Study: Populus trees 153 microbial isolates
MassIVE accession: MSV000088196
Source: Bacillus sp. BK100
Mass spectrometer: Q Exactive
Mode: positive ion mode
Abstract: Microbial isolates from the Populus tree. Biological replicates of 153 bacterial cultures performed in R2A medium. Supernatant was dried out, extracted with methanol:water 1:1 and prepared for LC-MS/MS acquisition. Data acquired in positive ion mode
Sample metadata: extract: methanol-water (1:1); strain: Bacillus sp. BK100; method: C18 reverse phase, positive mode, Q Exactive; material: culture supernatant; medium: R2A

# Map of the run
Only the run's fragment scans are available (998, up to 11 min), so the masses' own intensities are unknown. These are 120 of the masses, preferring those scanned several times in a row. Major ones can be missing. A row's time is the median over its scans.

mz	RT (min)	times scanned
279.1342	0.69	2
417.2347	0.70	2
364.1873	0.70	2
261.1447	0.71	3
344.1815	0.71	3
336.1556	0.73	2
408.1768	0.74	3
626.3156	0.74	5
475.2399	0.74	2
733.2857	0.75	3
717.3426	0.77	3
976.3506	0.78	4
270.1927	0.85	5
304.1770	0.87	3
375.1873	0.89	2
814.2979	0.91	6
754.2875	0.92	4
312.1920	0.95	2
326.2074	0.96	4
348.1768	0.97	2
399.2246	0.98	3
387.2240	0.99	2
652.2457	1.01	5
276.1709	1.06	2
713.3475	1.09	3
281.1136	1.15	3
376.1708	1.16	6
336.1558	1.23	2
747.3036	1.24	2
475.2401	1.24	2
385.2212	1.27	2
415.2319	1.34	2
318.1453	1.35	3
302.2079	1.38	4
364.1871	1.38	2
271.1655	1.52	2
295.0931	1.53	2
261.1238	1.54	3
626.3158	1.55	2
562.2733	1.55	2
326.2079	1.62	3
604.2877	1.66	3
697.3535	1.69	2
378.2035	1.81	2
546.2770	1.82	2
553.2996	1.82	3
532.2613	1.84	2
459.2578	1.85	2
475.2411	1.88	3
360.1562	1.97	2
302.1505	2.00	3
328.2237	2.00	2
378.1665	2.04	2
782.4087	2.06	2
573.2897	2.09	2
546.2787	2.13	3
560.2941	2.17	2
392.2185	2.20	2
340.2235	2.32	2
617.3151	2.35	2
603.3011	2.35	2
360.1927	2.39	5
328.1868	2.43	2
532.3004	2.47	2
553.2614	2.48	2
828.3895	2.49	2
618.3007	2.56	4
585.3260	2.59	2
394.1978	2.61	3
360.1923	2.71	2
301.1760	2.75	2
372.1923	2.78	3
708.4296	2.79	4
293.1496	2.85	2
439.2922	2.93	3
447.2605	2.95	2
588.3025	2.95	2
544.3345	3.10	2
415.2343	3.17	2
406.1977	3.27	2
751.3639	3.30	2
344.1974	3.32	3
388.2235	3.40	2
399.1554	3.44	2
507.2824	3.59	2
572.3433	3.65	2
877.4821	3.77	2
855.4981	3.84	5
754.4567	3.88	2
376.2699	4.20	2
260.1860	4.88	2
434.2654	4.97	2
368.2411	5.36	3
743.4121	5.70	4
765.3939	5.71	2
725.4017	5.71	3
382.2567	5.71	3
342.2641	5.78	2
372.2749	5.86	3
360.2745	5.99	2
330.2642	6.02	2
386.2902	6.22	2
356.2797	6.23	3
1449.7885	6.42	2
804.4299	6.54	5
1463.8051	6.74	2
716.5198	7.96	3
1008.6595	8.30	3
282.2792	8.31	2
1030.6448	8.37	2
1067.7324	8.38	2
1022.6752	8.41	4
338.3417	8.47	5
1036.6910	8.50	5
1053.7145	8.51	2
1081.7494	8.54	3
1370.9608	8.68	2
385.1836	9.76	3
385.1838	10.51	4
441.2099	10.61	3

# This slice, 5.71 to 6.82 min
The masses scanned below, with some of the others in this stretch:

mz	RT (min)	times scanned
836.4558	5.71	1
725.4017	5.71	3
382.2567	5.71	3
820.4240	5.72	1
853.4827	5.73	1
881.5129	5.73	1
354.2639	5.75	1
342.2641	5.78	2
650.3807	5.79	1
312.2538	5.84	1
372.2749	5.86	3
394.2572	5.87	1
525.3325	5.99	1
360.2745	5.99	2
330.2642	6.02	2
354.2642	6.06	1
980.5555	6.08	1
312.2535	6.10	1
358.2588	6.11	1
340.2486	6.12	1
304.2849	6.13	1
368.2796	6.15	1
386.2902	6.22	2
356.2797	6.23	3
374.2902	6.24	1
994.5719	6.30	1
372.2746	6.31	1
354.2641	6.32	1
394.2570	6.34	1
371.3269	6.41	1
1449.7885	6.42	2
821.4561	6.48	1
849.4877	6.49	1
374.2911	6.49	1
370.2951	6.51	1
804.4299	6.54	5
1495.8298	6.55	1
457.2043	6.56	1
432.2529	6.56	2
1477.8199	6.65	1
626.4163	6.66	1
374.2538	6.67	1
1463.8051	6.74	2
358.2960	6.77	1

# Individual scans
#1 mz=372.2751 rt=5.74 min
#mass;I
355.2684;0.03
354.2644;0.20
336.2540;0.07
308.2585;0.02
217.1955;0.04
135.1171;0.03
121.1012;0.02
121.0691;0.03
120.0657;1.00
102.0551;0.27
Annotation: Assigned product ions: 354.2644 C20H36NO4+, 336.2540 C20H34NO3+, 308.2585 C19H34NO2+, 102.0551 C4H8NO2+. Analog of Thr-C15:0 (CCCCCCCCCCCCCCC(=O)NC(C(=O)O)C(C)O); mass difference +27.9949, +CO. Formula C20H37NO5, [M+H]+. Treat the relationship as a lead only.

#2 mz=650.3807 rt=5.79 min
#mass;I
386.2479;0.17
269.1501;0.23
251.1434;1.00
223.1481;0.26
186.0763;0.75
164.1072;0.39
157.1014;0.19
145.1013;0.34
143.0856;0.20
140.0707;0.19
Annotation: Fragments with one fitting formula: 164.1072 C10H14NO+, 157.1014 C12H13+, 145.1013 C11H13+, 143.0856 C11H11+, 140.0707 C7H10NO2+. Candidate ion formulas, none certain: C37H52N3O7+, score 0.27. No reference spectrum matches.

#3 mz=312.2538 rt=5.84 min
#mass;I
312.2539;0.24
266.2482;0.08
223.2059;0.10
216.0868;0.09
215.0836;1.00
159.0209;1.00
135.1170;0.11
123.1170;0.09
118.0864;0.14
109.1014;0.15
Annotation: Fragments with one fitting formula: 135.1170 C10H15+, 123.1170 C9H15+, 118.0864 C5H12NO2+, 109.1014 C8H13+. Formula: undetermined. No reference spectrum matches.

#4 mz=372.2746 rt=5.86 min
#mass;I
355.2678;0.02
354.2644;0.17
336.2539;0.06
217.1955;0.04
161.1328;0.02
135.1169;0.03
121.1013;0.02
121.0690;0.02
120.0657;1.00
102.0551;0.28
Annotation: Assigned product ions: 354.2644 C20H36NO4+, 102.0551 C4H8NO2+. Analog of Thr-C15:0 (CCCCCCCCCCCCCCC(=O)NC(C(=O)O)C(C)O); mass difference +27.9949, +CO. So [M+H]+ of C20H37NO5. The formula is firmer than the structure.

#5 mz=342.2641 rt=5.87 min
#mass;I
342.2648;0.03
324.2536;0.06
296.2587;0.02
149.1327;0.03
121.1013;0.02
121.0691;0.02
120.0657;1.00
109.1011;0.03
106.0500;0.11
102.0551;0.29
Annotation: Assigned product ions: 324.2536 C19H34NO3+, 106.0500 C3H8NO3+, 102.0551 C4H8NO2+. The ion is C19H36NO4+. Class: Carboxylic acids and derivatives.

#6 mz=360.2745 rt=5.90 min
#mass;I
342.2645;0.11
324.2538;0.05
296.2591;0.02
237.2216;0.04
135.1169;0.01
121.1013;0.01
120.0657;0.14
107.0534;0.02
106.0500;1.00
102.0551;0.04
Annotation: Fragments: 342.2645 C19H36NO4+, 324.2538 C19H34NO3+, 106.0500 C3H8NO3+. C19H38NO5+; most likely C19H37NO5 as [M+H]+. No structure assigned.

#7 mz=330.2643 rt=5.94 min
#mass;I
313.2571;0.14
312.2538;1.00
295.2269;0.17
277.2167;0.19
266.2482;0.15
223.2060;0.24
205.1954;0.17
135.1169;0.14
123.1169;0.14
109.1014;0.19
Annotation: Fragments: 312.2538 C18H34NO3+, 223.2060 C15H27O+. The ion is C18H36NO4+.

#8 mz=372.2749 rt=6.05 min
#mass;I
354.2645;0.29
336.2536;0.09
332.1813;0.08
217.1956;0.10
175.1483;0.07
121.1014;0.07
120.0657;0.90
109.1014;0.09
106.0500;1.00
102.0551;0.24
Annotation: The ion is C20H38NO5+. Another ion of the same compound would help confirm this.

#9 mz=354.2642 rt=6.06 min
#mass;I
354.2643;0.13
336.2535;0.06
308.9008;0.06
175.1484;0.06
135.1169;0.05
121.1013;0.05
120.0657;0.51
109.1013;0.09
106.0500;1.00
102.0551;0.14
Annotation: The ion is C20H36NO4+.

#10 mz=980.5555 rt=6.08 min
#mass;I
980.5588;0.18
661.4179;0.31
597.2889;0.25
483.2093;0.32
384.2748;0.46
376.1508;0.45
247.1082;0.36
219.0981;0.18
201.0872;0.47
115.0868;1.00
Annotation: Tentative composition C47H78N7O15+.

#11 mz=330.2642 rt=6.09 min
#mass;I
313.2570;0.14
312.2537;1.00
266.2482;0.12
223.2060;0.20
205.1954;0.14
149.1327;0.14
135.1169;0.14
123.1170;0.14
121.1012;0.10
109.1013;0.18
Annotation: Assigned ions: 312.2537 C18H34NO3+, 223.2060 C15H27O+, 149.1327 C11H17+, 135.1169 C10H15+, 123.1170 C9H15+, 109.1013 C8H13+. C18H36NO4+; most likely C18H35NO4 as [M+H]+. No structure assigned.

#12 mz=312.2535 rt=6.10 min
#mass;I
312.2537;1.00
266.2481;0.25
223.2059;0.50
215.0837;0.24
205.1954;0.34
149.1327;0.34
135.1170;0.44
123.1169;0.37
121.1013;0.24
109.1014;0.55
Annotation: The ion is C18H34NO3+.

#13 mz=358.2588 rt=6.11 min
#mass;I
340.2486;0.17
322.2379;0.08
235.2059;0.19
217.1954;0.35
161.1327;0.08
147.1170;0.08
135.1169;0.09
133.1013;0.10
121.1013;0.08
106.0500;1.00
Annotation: Assigned product ions: 340.2486 C19H34NO4+, 235.2059 C16H27O+, 217.1954 C16H25+, 135.1169 C10H15+, 133.1013 C10H13+, 106.0500 C3H8NO3+. C19H36NO5+; most likely C19H35NO5 as [M+H]+. No structure assigned.

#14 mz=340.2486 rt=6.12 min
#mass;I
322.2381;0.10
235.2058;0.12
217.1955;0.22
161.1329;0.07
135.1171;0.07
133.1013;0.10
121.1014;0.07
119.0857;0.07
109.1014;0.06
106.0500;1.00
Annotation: Comes out with scan 13, and together they fit one molecule, C19H35NO5, as [M+H]+ there and [M+H-H2O]+ here. That would make the ion C19H34NO4+.

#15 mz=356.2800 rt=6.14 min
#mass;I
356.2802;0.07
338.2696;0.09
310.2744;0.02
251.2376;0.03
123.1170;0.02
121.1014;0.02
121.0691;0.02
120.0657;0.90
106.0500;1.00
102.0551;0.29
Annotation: Fragment formulas: 338.2696 C20H36NO3+, 106.0500 C3H8NO3+, 102.0551 C4H8NO2+. Probably FA 17:1 amide of serine, C20H37NO4, as [M+H]+.

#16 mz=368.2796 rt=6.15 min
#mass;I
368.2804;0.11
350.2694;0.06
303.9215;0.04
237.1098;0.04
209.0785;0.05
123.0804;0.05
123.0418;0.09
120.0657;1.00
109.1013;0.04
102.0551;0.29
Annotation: The ion is C21H38NO4+.

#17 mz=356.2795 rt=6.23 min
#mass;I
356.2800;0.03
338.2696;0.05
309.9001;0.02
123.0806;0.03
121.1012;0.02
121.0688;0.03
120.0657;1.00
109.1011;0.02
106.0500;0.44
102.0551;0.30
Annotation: Assigned ions: 338.2696 C20H36NO3+, 106.0500 C3H8NO3+, 102.0551 C4H8NO2+. Probably FA 17:1 amide of serine, C20H37NO4, as [M+H]+.

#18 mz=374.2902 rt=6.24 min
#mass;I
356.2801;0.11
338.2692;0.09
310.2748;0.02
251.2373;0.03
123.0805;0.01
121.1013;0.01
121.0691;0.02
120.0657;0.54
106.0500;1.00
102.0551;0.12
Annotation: Peaks explained: 356.2801 C20H38NO4+, 338.2692 C20H36NO3+, 106.0500 C3H8NO3+, 102.0551 C4H8NO2+. C20H40NO5+; most likely C20H39NO5 as [M+H]+. No structure assigned. Class: Carboxylic acids and derivatives.
Chance of each structure for C20H39NO5 [M+H]+:
- CCCCCCCCCCCCCCC(O)CC(=O)NC(CO)C(=O)O (in silico): 0.15
- not listed: 0.85

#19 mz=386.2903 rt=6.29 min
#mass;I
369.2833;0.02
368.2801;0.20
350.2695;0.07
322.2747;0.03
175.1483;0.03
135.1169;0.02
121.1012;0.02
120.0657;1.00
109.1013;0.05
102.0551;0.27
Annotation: Peaks explained: 368.2801 C21H38NO4+, 350.2695 C21H36NO3+, 102.0551 C4H8NO2+. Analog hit: Thr-C15:0 | CCCCCCCCCCCCCCC(=O)NC(C(=O)O)C(C)O | [M+H]+ | delta +42.0106 | +C2H2O. That gives C21H39NO5 ([M+H]+). The formula is firmer than the structure.

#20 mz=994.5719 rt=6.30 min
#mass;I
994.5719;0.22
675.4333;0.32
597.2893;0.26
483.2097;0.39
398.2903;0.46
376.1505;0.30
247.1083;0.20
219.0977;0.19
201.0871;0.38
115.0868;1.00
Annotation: Fragments with one fitting formula: 115.0868 C5H11N2O+. Formula: undetermined. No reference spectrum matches.

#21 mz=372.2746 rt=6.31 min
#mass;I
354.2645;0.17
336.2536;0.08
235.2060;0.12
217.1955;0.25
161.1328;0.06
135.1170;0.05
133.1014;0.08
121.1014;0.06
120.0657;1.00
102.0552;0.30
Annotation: Fragments: 354.2645 C20H36NO4+, 235.2060 C16H27O+, 102.0552 C4H8NO2+. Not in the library, but it fragments like 3-hydroxylauroyl homoserine (CCCCCCCCCC(O)CC(=O)NC(CCO)C(=O)O) offset by +54.0470 = +C4H6. That gives C20H37NO5 ([M+H]+). The formula is firmer than the structure.

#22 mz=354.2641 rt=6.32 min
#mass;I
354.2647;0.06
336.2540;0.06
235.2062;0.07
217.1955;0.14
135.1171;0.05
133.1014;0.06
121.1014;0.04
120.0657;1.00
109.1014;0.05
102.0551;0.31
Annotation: Comes out with scan 21, and together they fit one molecule, C20H37NO5, as [M+H]+ there and [M+H-H2O]+ here. The ion is then C20H36NO4+.

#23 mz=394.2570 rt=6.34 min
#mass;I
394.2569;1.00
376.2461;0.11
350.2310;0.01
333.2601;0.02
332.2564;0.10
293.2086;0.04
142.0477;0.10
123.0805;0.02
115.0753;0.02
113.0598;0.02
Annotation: Comes out with scan 21, and the two masses fit one molecule, C20H37NO5, as [M+H]+ there and [M+Na]+ here. That would make the ion C20H37NNaO5+.

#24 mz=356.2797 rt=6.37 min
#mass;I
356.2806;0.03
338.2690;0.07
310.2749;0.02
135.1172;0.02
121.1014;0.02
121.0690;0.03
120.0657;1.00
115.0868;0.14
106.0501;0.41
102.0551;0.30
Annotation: Appears at about the same time as scan 18, and together they fit one molecule, C20H39NO5, as [M+H]+ there and [M+H-H2O]+ here. From this scan alone: Probably FA 17:1 amide of serine, C20H37NO4, as [M+H]+.

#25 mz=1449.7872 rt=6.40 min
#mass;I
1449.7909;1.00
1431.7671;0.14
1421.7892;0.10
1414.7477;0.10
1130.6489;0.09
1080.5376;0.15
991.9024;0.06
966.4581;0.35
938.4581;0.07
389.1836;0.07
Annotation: Losses from the precursor: H2O + NH3 to 1414.7477. Tentative composition C71H109N12O20+.

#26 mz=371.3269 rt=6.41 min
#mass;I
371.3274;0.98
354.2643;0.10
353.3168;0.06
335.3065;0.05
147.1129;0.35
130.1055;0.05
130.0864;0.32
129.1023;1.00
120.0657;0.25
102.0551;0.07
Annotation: Fragment formulas: 147.1129 C6H15N2O2+, 130.0864 C6H12NO2+, 102.0551 C4H8NO2+. The ion is C21H43N2O3+. Class: Carboxylic acids and derivatives.

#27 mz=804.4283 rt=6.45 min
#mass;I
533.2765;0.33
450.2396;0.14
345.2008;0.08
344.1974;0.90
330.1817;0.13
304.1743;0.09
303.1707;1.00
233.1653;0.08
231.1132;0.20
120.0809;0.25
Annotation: Peaks explained: 344.1974 C19H26N3O3+, 303.1707 C17H23N2O3+. C42H58N7O9+; most likely C42H57N7O9 as [M+H]+. No structure assigned.
Chance of each structure for C42H57N7O9 [M+H]+:
- CC=C1NC(=O)C(C)NC(=O)C(C(C)C)NC(=O)C(NC(=O)C(Cc2ccccc2)NC(=O)C(CC(C)C)NC(=O)C(Cc2ccccc2)NC(C)=O)C(C)OC1=O: 0.44
- not listed: 0.56

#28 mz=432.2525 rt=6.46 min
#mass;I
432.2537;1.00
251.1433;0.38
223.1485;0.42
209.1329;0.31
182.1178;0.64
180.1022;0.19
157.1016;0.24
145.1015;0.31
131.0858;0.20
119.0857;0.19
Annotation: Fragment formulas: 223.1485 C17H19+, 182.1178 C10H16NO2+. Tentative composition C28H34NO3+.

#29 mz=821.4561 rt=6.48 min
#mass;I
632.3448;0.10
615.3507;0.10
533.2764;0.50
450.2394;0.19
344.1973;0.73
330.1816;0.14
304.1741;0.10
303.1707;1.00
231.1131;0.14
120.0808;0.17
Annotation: Appears at about the same time as scan 27, and together they fit one molecule, C42H57N7O9, as [M+H]+ there and [M+NH4]+ here. Fragment formulas: 632.3448 C35H46N5O6+, 615.3507 C31H47N6O7+, 344.1973 C19H26N3O3+, 330.1816 C18H24N3O3+, 303.1707 C17H23N2O3+, 231.1131 C13H15N2O2+. Tentatively CC=C1NC(=O)C(C)NC(=O)C(C(C)C)NC(=O)C(NC(=O)C(Cc2ccccc2)NC(=O)C(CC(C)C)NC(=O)C(Cc2ccccc2)NC(C)=O)C(C)OC1=O or a related isomer (C42H57N7O9, [M+NH4]+).
Chance of each structure for C42H57N7O9 [M+NH4]+:
- CC=C1NC(=O)C(C)NC(=O)C(C(C)C)NC(=O)C(NC(=O)C(Cc2ccccc2)NC(=O)C(CC(C)C)NC(=O)C(Cc2ccccc2)NC(C)=O)C(C)OC1=O: 0.31
- not listed: 0.69

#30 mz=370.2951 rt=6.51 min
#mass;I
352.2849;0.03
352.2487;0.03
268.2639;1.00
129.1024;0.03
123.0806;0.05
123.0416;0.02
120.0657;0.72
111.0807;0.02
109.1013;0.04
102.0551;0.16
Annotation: Fragments: 268.2639 C17H34NO+, 123.0806 C8H11O+, 109.1013 C8H13+, 102.0551 C4H8NO2+. The ion is C21H40NO4+.

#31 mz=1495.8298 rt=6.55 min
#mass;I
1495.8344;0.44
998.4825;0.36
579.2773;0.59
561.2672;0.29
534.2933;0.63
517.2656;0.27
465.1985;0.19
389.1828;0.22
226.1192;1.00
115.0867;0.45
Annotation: Fragments with one fitting formula: 115.0867 C5H11N2O+. Formula: undetermined. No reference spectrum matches.

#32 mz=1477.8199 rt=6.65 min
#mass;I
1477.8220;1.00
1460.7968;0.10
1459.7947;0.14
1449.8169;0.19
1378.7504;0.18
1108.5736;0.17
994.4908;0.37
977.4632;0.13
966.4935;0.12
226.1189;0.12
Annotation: Losses from the precursor: NH3 to 1460.7968. Fragments: 1460.7968 C73H110N11O20+, 1378.7504 C68H104N11O19+, 226.1189 C10H16N3O3+. C73H113N12O20+; most likely C73H112N12O20 as [M+H]+. No structure assigned.
Chance of each structure for C73H112N12O20 [M+H]+:
- SNA-60-367-4, CCC1NC(=O)C(CCC(=O)O)NC(=O)C(C(C)O)NC(=O)C(NC(=O)C(CCCN)NC(=O)C(CCC(=O)O)NC(=O)CC(O)CCCCCCCCCCC(C)C)Cc2ccc(cc2)OC(=O)C(C(C)CC)NC(=O)C(Cc2ccc(O)cc2)NC(=O)C(CCC(N)=O)NC(=O)C2CCCN2C1=O: 0.19
- CCC(C)CCCCCCCCCCC(O)CC(=O)NC(CCC(=O)O)C(=O)NC(CCCN)C(=O)NC1Cc2ccc(cc2)OC(=O)C(C(C)CC)NC(=O)C(Cc2ccc(O)cc2)NC(=O)C(CCC(N)=O)NC(=O)C2CCCN2C(=O)C(C)NC(=O)C(CCC(=O)O)NC(=O)C(C(C)O)NC1=O: 0.18
- CCC(C)CCCCCCCCCCC(O)CC(=O)NC(CCC(=O)O)C(=O)NC(CCCN)C(=O)NC1Cc2ccc(cc2)OC(=O)C(C(C)C)NC(=O)C(Cc2ccc(O)cc2)NC(=O)C(CCC(N)=O)NC(=O)C2CCCN2C(=O)C(CC)NC(=O)C(CCC(=O)O)NC(=O)C(C(C)O)NC1=O: 0.03
- not listed: 0.60

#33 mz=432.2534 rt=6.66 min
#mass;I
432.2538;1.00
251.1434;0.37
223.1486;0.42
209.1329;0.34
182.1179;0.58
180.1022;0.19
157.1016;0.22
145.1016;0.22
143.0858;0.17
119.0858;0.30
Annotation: Assigned product ions: 251.1434 C18H19O+, 223.1486 C17H19+, 209.1329 C16H17+, 182.1179 C10H16NO2+. Tentative composition C28H34NO3+.

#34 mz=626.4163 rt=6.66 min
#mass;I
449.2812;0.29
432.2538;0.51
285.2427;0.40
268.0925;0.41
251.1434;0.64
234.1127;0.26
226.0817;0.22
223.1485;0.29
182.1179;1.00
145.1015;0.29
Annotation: Fragments: 285.2427 C17H33O3+, 268.0925 C11H14N3O5+, 251.1434 C18H19O+, 182.1179 C10H16NO2+. Tentative composition C36H56N3O6+.

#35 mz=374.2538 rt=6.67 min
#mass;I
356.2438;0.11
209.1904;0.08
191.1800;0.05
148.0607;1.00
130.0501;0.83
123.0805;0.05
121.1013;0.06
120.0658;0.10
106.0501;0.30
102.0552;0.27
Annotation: Fragment formulas: 148.0607 C5H10NO4+, 130.0501 C5H8NO3+, 106.0501 C3H8NO3+, 102.0552 C4H8NO2+. C19H36NO6+; most likely C19H35NO6 as [M+H]+. No structure assigned. Class: Carboxylic acids and derivatives.
Chance of each structure for C19H35NO6 [M+H]+:
- 3-hydroxytetradecanoyl glutamic acid, CCCCCCCCCCCC(O)CC(=O)NC(CCC(=O)O)C(=O)O (in silico): 0.12
- not listed: 0.88

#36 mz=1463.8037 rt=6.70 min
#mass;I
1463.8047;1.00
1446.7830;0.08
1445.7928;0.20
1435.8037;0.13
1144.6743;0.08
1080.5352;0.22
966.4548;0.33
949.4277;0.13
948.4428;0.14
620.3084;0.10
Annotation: Peaks explained: 1446.7830 C72H108N11O20+, 1445.7928 C72H109N12O19+. C72H111N12O20+; most likely C72H110N12O20 as [M+H]+. No structure assigned. Class: Peptidomimetics.
Chance of each structure for C72H110N12O20 [M+H]+:
- SNA-60-367-2, CCC(C)C1N=C(O)C(Cc2ccc(O)cc2)N=C(O)C(CCC(N)=O)N=C(O)C2CCCN2C(=O)C(C)N=C(O)C(CCC(=O)O)N=C(O)C(C(C)O)N=C(O)C(NC(=O)C(CCCN)NC(=O)C(CCC(=O)O)NC(=O)CC(O)CCCCCCCCCCC(C)C)Cc2ccc(cc2)OC1=O: 0.42
- Plipistatin, CCCCCCCCCCCCCC(O)CC(=O)NC(CCC(=O)O)C(=O)NC(CCCN)C(=O)NC1Cc2ccc(cc2)OC(=O)C(C(C)CC)NC(=O)C(Cc2ccc(O)cc2)NC(=O)C(CCC(N)=O)NC(=O)C2CCCN2C(=O)C(C)NC(=O)C(CCC(=O)O)NC(=O)C(C(C)O)NC1=O: 0.15
- CCCCCCCCCCCC(C)CC(O)C(=O)NC(CCC(=O)O)C(=O)NC(CCCN)C(=O)NC1Cc2ccc(cc2)OC(=O)C(C(C)CC)NC(=O)C(Cc2ccc(O)cc2)NC(=O)C(CCC(N)=O)NC(=O)C2CCCN2C(=O)C(C)NC(=O)C(CCC(=O)O)NC(=O)C(C(C)O)NC1=O: 0.03
- not listed: 0.40

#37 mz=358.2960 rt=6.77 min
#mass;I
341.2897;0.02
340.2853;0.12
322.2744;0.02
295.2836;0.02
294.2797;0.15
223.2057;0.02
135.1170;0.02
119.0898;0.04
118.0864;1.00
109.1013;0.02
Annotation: Fragment formulas: 340.2853 C20H38NO3+, 294.2797 C19H36NO+, 118.0864 C5H12NO2+. The ion is C20H40NO4+.

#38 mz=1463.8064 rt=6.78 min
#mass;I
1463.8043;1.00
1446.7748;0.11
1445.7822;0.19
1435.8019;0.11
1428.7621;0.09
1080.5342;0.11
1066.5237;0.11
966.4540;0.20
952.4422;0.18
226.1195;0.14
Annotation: Assigned ions: 1446.7748 C72H108N11O20+, 226.1195 C10H16N3O3+. Likely Plipistatin, CCCCCCCCCCCCCC(O)CC(=O)NC(CCC(=O)O)C(=O)NC(CCCN)C(=O)NC1Cc2ccc(cc2)OC(=O)C(C(C)CC)NC(=O)C(Cc2ccc(O)cc2)NC(=O)C(CCC(N)=O)NC(=O)C2CCCN2C(=O)C(C)NC(=O)C(CCC(=O)O)NC(=O)C(C(C)O)NC1=O or a close isomer (C72H110N12O20, [M+H]+).

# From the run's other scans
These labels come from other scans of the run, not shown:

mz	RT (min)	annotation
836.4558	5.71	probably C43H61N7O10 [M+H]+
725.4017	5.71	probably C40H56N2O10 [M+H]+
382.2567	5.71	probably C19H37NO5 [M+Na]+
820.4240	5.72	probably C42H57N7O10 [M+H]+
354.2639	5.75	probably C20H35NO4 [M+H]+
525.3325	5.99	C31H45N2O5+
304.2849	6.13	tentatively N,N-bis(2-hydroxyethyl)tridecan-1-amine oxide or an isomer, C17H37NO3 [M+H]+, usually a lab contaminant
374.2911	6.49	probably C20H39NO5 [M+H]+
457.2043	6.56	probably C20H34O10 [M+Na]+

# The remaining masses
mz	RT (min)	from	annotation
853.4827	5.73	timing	probably [M+NH4]+ of the molecule that gives 836.4558 (C43H61N7O10)
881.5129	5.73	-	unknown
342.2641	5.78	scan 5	C19H36NO4+
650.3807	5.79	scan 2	unknown
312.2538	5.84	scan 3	unknown
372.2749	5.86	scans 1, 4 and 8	probably C20H37NO5 [M+H]+
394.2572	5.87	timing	probably [M+Na]+ of the molecule that gives 372.2749 (C20H37NO5)
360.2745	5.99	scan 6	probably C19H37NO5 [M+H]+
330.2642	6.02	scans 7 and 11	probably C18H35NO4 [M+H]+
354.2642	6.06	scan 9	C20H36NO4+
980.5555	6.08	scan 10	tentatively C47H78N7O15+
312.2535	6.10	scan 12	C18H34NO3+
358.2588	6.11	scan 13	probably C19H35NO5 [M+H]+
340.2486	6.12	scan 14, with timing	probably [M+H-H2O]+ of the molecule that gives 358.2588 (C19H35NO5)
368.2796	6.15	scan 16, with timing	probably [M+H-H2O]+ of the molecule that gives 386.2902 (C21H39NO5)
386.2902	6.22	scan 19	probably C21H39NO5 [M+H]+
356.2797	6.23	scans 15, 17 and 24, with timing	likely FA 17:1 amide of serine, C20H37NO4 [M+H]+, though it may just be [M+H-H2O]+ of the molecule that gives 374.2902 (C20H39NO5)
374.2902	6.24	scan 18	probably C20H39NO5 [M+H]+
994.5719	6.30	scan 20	unknown
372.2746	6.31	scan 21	probably C20H37NO5 [M+H]+
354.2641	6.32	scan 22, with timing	probably [M+H-H2O]+ of the molecule that gives 372.2746 (C20H37NO5)
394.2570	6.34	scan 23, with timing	probably [M+Na]+ of the molecule that gives 372.2746 (C20H37NO5)
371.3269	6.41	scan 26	C21H43N2O3+
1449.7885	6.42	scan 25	tentatively C71H109N12O20+
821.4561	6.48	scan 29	tentatively CC=C1NC(=O)C(C)NC(=O)C(C(C)C)NC(=O)C(NC(=O)C(Cc2ccccc2)NC(=O)C(CC(C)C)NC(=O)C(Cc2ccccc2)NC(C)=O)C(C)OC1=O or an isomer, C42H57N7O9 [M+NH4]+
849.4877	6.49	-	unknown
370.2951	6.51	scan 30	C21H40NO4+
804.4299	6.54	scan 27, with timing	probably [M+H]+ of the molecule that gives 821.4561 (C42H57N7O9)
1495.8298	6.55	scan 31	unknown
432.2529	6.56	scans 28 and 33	tentatively C28H34NO3+
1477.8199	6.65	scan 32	probably C73H112N12O20 [M+H]+
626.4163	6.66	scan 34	tentatively C36H56N3O6+
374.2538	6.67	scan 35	probably C19H35NO6 [M+H]+
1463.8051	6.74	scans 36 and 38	likely Plipistatin or an isomer, C72H110N12O20 [M+H]+
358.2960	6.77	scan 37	C20H40NO4+

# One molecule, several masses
- At 5.71 min, 2 masses probably come from one molecule, C43H61N7O10: 836.4558 [M+H]+ and 853.4827 [M+NH4]+.
- At 5.86 min, 2 masses probably come from one molecule, C20H37NO5: 372.2749 [M+H]+ and 394.2572 [M+Na]+.
- At 6.11 min, 2 masses probably come from one molecule, C19H35NO5: 358.2588 [M+H]+ and 340.2486 [M+H-H2O]+.
- At 6.22 min, 2 masses probably come from one molecule, C21H39NO5: 386.2902 [M+H]+ and 368.2796 [M+H-H2O]+.
- At 6.31 min, 3 masses probably come from one molecule, C20H37NO5: 372.2746 [M+H]+, 394.2570 [M+Na]+ and 354.2641 [M+H-H2O]+.
- At 6.48 min, 2 masses probably come from one molecule, tentatively CC=C1NC(=O)C(C)NC(=O)C(C(C)C)NC(=O)C(NC(=O)C(Cc2ccccc2)NC(=O)C(CC(C)C)NC(=O)C(Cc2ccccc2)NC(C)=O)C(C)OC1=O or an isomer (C42H57N7O9): 821.4561 [M+NH4]+ and 804.4299 [M+H]+.